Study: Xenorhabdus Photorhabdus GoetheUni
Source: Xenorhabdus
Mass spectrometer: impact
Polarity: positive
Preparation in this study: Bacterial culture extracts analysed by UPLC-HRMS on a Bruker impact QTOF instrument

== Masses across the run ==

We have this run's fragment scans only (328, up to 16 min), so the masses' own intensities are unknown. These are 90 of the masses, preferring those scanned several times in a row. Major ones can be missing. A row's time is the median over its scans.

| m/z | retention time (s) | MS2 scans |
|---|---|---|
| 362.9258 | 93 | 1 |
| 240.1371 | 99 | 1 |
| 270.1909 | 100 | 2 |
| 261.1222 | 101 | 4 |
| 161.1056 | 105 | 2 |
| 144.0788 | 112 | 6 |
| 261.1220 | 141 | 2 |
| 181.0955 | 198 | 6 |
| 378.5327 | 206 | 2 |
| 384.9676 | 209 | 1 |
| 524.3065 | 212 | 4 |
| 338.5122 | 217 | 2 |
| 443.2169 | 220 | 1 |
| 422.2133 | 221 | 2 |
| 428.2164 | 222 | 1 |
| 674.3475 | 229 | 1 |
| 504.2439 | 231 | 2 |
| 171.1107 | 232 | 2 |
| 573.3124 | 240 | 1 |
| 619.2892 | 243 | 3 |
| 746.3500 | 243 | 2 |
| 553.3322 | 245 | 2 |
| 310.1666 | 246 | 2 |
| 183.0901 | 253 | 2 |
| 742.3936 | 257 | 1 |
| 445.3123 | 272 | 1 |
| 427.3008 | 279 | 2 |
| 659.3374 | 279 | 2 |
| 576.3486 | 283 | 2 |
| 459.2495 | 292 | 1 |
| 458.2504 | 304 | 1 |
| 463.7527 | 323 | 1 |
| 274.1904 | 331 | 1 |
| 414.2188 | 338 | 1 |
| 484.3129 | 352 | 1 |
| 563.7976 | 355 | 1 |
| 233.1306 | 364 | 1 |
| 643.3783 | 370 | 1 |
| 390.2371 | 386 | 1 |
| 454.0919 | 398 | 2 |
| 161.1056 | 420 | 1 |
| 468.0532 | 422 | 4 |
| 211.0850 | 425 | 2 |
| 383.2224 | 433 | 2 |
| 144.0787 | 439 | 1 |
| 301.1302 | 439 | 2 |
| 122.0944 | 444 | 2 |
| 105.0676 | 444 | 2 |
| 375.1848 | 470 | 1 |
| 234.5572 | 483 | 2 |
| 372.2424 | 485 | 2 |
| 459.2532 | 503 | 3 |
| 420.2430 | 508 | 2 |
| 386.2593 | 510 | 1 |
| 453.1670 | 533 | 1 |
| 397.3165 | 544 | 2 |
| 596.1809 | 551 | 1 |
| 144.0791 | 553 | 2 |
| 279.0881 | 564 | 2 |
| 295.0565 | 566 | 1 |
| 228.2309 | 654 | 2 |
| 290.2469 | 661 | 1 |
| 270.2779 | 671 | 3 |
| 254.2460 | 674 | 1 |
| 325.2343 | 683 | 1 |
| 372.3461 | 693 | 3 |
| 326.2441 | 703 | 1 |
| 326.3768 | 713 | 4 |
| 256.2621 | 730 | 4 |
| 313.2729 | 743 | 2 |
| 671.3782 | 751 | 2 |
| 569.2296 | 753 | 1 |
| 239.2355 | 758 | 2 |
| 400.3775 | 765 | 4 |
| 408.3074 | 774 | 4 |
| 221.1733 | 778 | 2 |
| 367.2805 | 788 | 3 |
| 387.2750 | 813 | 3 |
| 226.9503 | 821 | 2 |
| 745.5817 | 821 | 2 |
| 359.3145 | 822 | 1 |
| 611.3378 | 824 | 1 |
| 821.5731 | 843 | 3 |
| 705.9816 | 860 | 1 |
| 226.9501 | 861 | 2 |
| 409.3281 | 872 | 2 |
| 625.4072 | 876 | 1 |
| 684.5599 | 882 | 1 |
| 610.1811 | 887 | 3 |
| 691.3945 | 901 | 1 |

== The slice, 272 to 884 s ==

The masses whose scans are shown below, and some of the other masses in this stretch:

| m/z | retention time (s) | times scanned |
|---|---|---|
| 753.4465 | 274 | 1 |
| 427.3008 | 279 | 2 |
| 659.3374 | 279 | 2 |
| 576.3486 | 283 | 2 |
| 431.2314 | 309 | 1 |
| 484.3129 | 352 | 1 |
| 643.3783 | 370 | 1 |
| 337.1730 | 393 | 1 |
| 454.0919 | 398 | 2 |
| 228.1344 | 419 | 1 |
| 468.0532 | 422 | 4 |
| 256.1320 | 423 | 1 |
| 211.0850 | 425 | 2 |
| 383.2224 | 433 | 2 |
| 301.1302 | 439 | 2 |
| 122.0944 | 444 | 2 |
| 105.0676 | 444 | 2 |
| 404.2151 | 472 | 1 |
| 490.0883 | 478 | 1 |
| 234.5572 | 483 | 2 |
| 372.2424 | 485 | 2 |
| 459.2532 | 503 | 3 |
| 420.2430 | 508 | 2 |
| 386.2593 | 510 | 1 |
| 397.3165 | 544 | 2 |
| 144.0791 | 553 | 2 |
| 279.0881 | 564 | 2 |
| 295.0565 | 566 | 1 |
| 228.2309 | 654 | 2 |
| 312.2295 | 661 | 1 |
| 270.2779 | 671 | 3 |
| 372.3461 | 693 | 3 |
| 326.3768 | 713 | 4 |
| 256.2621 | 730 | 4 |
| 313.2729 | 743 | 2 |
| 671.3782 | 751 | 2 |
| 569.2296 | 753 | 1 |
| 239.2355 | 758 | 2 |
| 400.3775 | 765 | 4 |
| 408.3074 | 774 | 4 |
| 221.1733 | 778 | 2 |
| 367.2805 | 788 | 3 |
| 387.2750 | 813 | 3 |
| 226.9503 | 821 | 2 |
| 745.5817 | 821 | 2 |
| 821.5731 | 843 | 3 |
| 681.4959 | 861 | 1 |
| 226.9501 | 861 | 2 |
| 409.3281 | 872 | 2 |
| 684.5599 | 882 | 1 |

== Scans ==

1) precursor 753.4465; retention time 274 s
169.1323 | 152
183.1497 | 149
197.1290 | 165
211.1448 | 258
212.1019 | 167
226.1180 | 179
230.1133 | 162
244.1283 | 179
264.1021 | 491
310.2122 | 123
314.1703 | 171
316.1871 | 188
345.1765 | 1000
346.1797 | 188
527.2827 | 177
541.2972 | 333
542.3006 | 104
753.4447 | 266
Likely formula C35H60N8O10 ([M+H]+, ion C35H61N8O10+). A better scan would help confirm this. (p = 0.74).
Assigned peaks: 169.1323 = C9H17N2O+; 197.1290 = C15H17+; 211.1448 = C16H19+; 212.1019 = C9H14N3O3+; 753.4447 = C35H61N8O10+ (precursor)

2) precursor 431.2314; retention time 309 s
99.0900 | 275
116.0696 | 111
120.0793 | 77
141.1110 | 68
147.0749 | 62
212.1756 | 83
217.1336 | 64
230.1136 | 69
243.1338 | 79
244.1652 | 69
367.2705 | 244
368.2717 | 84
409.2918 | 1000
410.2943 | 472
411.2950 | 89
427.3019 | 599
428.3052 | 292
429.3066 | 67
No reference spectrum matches. No formula scored well. Low-mass fragments fit 116.0696 C5H10NO2+, 99.0900 C5H11N2+.

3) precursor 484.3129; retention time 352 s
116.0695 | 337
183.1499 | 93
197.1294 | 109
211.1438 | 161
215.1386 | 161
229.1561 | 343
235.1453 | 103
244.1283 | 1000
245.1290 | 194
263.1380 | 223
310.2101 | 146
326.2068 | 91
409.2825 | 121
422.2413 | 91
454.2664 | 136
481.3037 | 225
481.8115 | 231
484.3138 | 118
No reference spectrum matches. No formula scored well. Mass differences fit C2H5NO2 to 409.2825. Low-mass fragments fit 116.0695 C5H10NO2+.

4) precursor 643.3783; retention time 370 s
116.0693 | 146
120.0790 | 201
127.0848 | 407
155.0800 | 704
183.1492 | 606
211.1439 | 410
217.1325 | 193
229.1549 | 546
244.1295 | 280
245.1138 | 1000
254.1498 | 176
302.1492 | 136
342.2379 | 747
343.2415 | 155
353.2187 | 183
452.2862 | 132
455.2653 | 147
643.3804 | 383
Best ion formula, uncertain: C33H51N6O7+. (p = 0.53).
Assigned peaks: 116.0693 = C5H10NO2+; 120.0790 = C8H10N+; 127.0848 = C6H11N2O+; 155.0800 = C7H11N2O2+; 183.1492 = C10H19N2O+; 217.1325 = C13H17N2O+; 643.3804 = C33H51N6O7+ (precursor)
Candidates for C33H50N6O7 [M+H]+, with the chance of each: CCC(C)C(NC(=O)C(NC(=O)C1CCCN1C(=O)C(Cc1ccccc1)NC(=O)C1CCCN1C(=O)CN)C(C)CC)C(=O)O 10%; CCC(C)C(NC(=O)C1CCCN1C(=O)C(Cc1ccccc1)NC(=O)C1CCCN1C(=O)CN)C(=O)NC(CC(C)C)C(=O)O 10%; not listed 80%

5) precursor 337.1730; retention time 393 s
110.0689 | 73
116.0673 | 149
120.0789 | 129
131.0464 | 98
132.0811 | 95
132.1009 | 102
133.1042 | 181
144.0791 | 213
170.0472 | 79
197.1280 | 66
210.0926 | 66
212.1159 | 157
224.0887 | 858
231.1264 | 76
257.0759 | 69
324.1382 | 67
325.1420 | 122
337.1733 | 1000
Likely formula C15H26N2O5 ([M+Na]+, ion C15H26N2NaO5+). This ion alone may not settle the call. (p = 0.77).
Assigned peaks: 132.0811 = C9H10N+; 132.1009 = C6H14NO2+; 144.0791 = C10H10N+; 337.1733 = C15H26N2NaO5+ (precursor)

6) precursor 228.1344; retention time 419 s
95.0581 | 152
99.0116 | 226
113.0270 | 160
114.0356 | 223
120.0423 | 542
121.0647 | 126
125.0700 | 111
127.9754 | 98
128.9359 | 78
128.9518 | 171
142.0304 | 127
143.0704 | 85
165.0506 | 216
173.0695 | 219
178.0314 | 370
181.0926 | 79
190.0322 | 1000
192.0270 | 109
Composition C13H19NNaO+; not identified further. This ion alone may not settle the call. Some main peaks are unassigned, so the spectrum may be mixed.

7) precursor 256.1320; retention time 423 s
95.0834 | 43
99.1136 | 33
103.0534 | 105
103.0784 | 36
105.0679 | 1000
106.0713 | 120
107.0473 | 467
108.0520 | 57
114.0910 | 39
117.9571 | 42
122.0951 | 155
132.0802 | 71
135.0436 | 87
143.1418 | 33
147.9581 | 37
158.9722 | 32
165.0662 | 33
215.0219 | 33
Tentatively 2-(2-hydroxyphenyl)-N-(2-phenylethyl)acetamide, O=C(Cc1ccccc1O)NCCc1ccccc1 (C16H17NO2, [M+H]+). (p = 0.64).
Assigned peaks: 95.0834 = C7H11+; 103.0534 = C8H7+; 105.0679 = C8H9+; 107.0473 = C7H7O+; 122.0951 = C8H12N+; 132.0802 = C9H10N+; 135.0436 = C8H7O2+
Candidates for C16H17NO2 [M+H]+, with the chance of each: 2-(2-hydroxyphenyl)-N-(2-phenylethyl)acetamide, O=C(Cc1ccccc1O)NCCc1ccccc1 64%; not listed 36%

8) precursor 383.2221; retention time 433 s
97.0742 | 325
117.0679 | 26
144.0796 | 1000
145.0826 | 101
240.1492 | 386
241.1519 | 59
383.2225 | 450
Best ion formula, uncertain: C25H27N4+. (p = 0.81).
Assigned peaks: 97.0742 = C5H9N2+; 144.0796 = C10H10N+; 240.1492 = C15H18N3+; 383.2225 = C25H27N4+ (precursor)

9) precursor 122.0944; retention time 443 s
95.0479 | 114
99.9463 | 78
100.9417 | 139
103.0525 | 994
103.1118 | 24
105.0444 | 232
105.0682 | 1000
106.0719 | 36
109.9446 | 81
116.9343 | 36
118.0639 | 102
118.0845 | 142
Composition C8H12N+; not identified further. A better scan would help confirm this. Some main peaks are unassigned, so the spectrum may be mixed.

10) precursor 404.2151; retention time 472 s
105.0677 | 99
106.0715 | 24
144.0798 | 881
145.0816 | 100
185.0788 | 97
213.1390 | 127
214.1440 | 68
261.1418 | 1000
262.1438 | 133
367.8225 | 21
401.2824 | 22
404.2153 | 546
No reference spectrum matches. Candidate ion formulas, none certain: C21H30N3O5+, score 0.16. Low-mass fragments fit 144.0798 C10H10N+.

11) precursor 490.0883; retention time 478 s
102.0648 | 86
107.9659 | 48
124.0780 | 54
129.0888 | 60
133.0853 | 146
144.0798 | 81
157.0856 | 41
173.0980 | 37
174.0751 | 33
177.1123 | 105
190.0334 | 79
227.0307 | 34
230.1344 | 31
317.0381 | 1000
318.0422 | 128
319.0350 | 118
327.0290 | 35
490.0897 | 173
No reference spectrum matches. Candidate ion formulas, none certain: C21H20N3O9S+, score 0.11. Low-mass fragments fit 144.0798 C10H10N+.

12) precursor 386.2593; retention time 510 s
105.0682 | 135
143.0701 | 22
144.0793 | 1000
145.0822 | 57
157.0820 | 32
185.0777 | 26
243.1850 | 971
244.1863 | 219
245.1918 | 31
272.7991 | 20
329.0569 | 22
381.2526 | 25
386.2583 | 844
Best ion formula, uncertain: C26H32N3+. (p = 0.88).
Assigned peaks: 105.0682 = C8H9+; 144.0793 = C10H10N+; 243.1850 = C16H23N2+; 386.2583 = C26H32N3+ (precursor)

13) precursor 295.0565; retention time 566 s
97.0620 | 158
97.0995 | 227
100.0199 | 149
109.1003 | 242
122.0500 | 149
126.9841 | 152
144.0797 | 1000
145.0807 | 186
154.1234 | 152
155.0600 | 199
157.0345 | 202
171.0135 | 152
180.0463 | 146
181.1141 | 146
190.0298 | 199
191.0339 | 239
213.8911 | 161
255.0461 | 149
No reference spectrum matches. No formula scored well. Low-mass fragments fit 97.0995 C7H13+.

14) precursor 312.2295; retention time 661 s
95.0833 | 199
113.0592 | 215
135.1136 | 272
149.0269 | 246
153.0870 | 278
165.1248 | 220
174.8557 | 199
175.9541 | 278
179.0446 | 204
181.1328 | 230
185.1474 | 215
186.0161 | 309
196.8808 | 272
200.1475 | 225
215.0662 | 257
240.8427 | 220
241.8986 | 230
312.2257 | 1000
Composition C19H31NNaO+; not identified further. This ion alone may not settle the call. Some main peaks are unassigned, so the spectrum may be mixed.

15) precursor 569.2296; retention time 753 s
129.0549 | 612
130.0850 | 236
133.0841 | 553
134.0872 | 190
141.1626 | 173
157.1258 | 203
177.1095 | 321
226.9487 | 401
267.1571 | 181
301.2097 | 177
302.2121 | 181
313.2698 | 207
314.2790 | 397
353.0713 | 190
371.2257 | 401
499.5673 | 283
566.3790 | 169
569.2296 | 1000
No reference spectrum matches. No formula scored well. Low-mass fragments fit 141.1626 C10H21+.

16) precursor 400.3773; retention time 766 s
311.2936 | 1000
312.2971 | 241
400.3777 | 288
Tentatively 2-hydroxyethyl-dimethyl-(2-octadecanoyloxyethyl)azanium, CCCCCCCCCCCCCCCCCC(=O)OCC[N+](C)(C)CCO or a related isomer (C24H50NO3, [M]+). (p = 0.59).
Assigned peaks: 311.2936 = C20H39O2+ (loss of C4H11NO); 400.3777 = C24H50NO3+ (precursor)

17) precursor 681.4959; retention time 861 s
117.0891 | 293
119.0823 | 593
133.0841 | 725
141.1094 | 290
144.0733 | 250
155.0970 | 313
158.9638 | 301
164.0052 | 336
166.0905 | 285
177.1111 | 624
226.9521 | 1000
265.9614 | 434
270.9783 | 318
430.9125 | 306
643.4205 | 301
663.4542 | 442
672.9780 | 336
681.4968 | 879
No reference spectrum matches. No formula scored well.

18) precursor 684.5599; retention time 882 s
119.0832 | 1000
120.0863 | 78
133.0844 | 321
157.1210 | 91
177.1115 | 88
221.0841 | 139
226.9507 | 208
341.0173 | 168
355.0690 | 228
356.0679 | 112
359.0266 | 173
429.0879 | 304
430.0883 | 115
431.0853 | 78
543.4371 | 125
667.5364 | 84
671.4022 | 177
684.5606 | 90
Likely formula C36H74O10 ([M+NH4]+, ion C36H78NO10+).

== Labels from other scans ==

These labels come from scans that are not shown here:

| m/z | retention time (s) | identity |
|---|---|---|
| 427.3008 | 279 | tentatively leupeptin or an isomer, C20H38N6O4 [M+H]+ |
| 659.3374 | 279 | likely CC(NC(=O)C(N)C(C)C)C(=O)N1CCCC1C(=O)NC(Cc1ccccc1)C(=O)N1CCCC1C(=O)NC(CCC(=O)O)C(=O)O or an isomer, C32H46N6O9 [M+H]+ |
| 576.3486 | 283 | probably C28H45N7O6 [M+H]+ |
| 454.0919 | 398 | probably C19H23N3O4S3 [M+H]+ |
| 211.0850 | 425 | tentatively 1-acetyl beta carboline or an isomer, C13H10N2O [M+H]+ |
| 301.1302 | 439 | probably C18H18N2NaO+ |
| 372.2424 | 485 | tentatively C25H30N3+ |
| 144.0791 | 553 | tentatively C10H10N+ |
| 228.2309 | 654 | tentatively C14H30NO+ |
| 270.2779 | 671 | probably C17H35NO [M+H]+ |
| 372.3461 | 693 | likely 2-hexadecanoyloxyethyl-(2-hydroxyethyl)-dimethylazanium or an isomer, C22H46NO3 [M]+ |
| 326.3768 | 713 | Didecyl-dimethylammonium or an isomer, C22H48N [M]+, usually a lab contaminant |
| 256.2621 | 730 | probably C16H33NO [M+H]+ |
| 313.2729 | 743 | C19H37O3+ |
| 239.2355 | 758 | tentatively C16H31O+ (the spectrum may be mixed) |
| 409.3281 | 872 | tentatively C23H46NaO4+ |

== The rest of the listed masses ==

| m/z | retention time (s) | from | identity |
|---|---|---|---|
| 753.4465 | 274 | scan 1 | probably C35H60N8O10 [M+H]+ |
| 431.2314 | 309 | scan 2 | unassigned |
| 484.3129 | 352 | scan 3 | unassigned |
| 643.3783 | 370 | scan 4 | tentatively C33H51N6O7+ |
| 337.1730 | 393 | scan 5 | probably C15H26N2O5 [M+Na]+ |
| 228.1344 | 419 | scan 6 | probably C13H19NNaO+ (the spectrum may be mixed) |
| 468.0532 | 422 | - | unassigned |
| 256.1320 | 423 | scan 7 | tentatively 2-(2-hydroxyphenyl)-N-(2-phenylethyl)acetamide, C16H17NO2 [M+H]+ |
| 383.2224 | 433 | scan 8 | tentatively C25H27N4+ |
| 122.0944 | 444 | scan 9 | probably C8H12N+ (the spectrum may be mixed) |
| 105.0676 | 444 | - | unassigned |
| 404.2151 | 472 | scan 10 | unassigned |
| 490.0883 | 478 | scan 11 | unassigned |
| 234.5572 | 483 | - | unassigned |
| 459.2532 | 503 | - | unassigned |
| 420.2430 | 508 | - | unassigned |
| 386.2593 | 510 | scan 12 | tentatively C26H32N3+ |
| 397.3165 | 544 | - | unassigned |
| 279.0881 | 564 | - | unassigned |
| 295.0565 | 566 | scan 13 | unassigned |
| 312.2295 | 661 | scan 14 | probably C19H31NNaO+ (the spectrum may be mixed) |
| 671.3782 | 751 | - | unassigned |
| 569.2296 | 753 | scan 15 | unassigned |
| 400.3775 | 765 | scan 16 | tentatively 2-hydroxyethyl-dimethyl-(2-octadecanoyloxyethyl)azanium or an isomer, C24H50NO3 [M]+, usually a lab contaminant |
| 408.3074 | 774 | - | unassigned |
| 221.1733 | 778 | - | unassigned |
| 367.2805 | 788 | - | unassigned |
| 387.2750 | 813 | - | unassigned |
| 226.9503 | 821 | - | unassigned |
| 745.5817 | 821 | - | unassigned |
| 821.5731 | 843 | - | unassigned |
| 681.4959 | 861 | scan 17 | unassigned |
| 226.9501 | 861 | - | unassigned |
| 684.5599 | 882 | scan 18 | probably C36H74O10 [M+NH4]+ |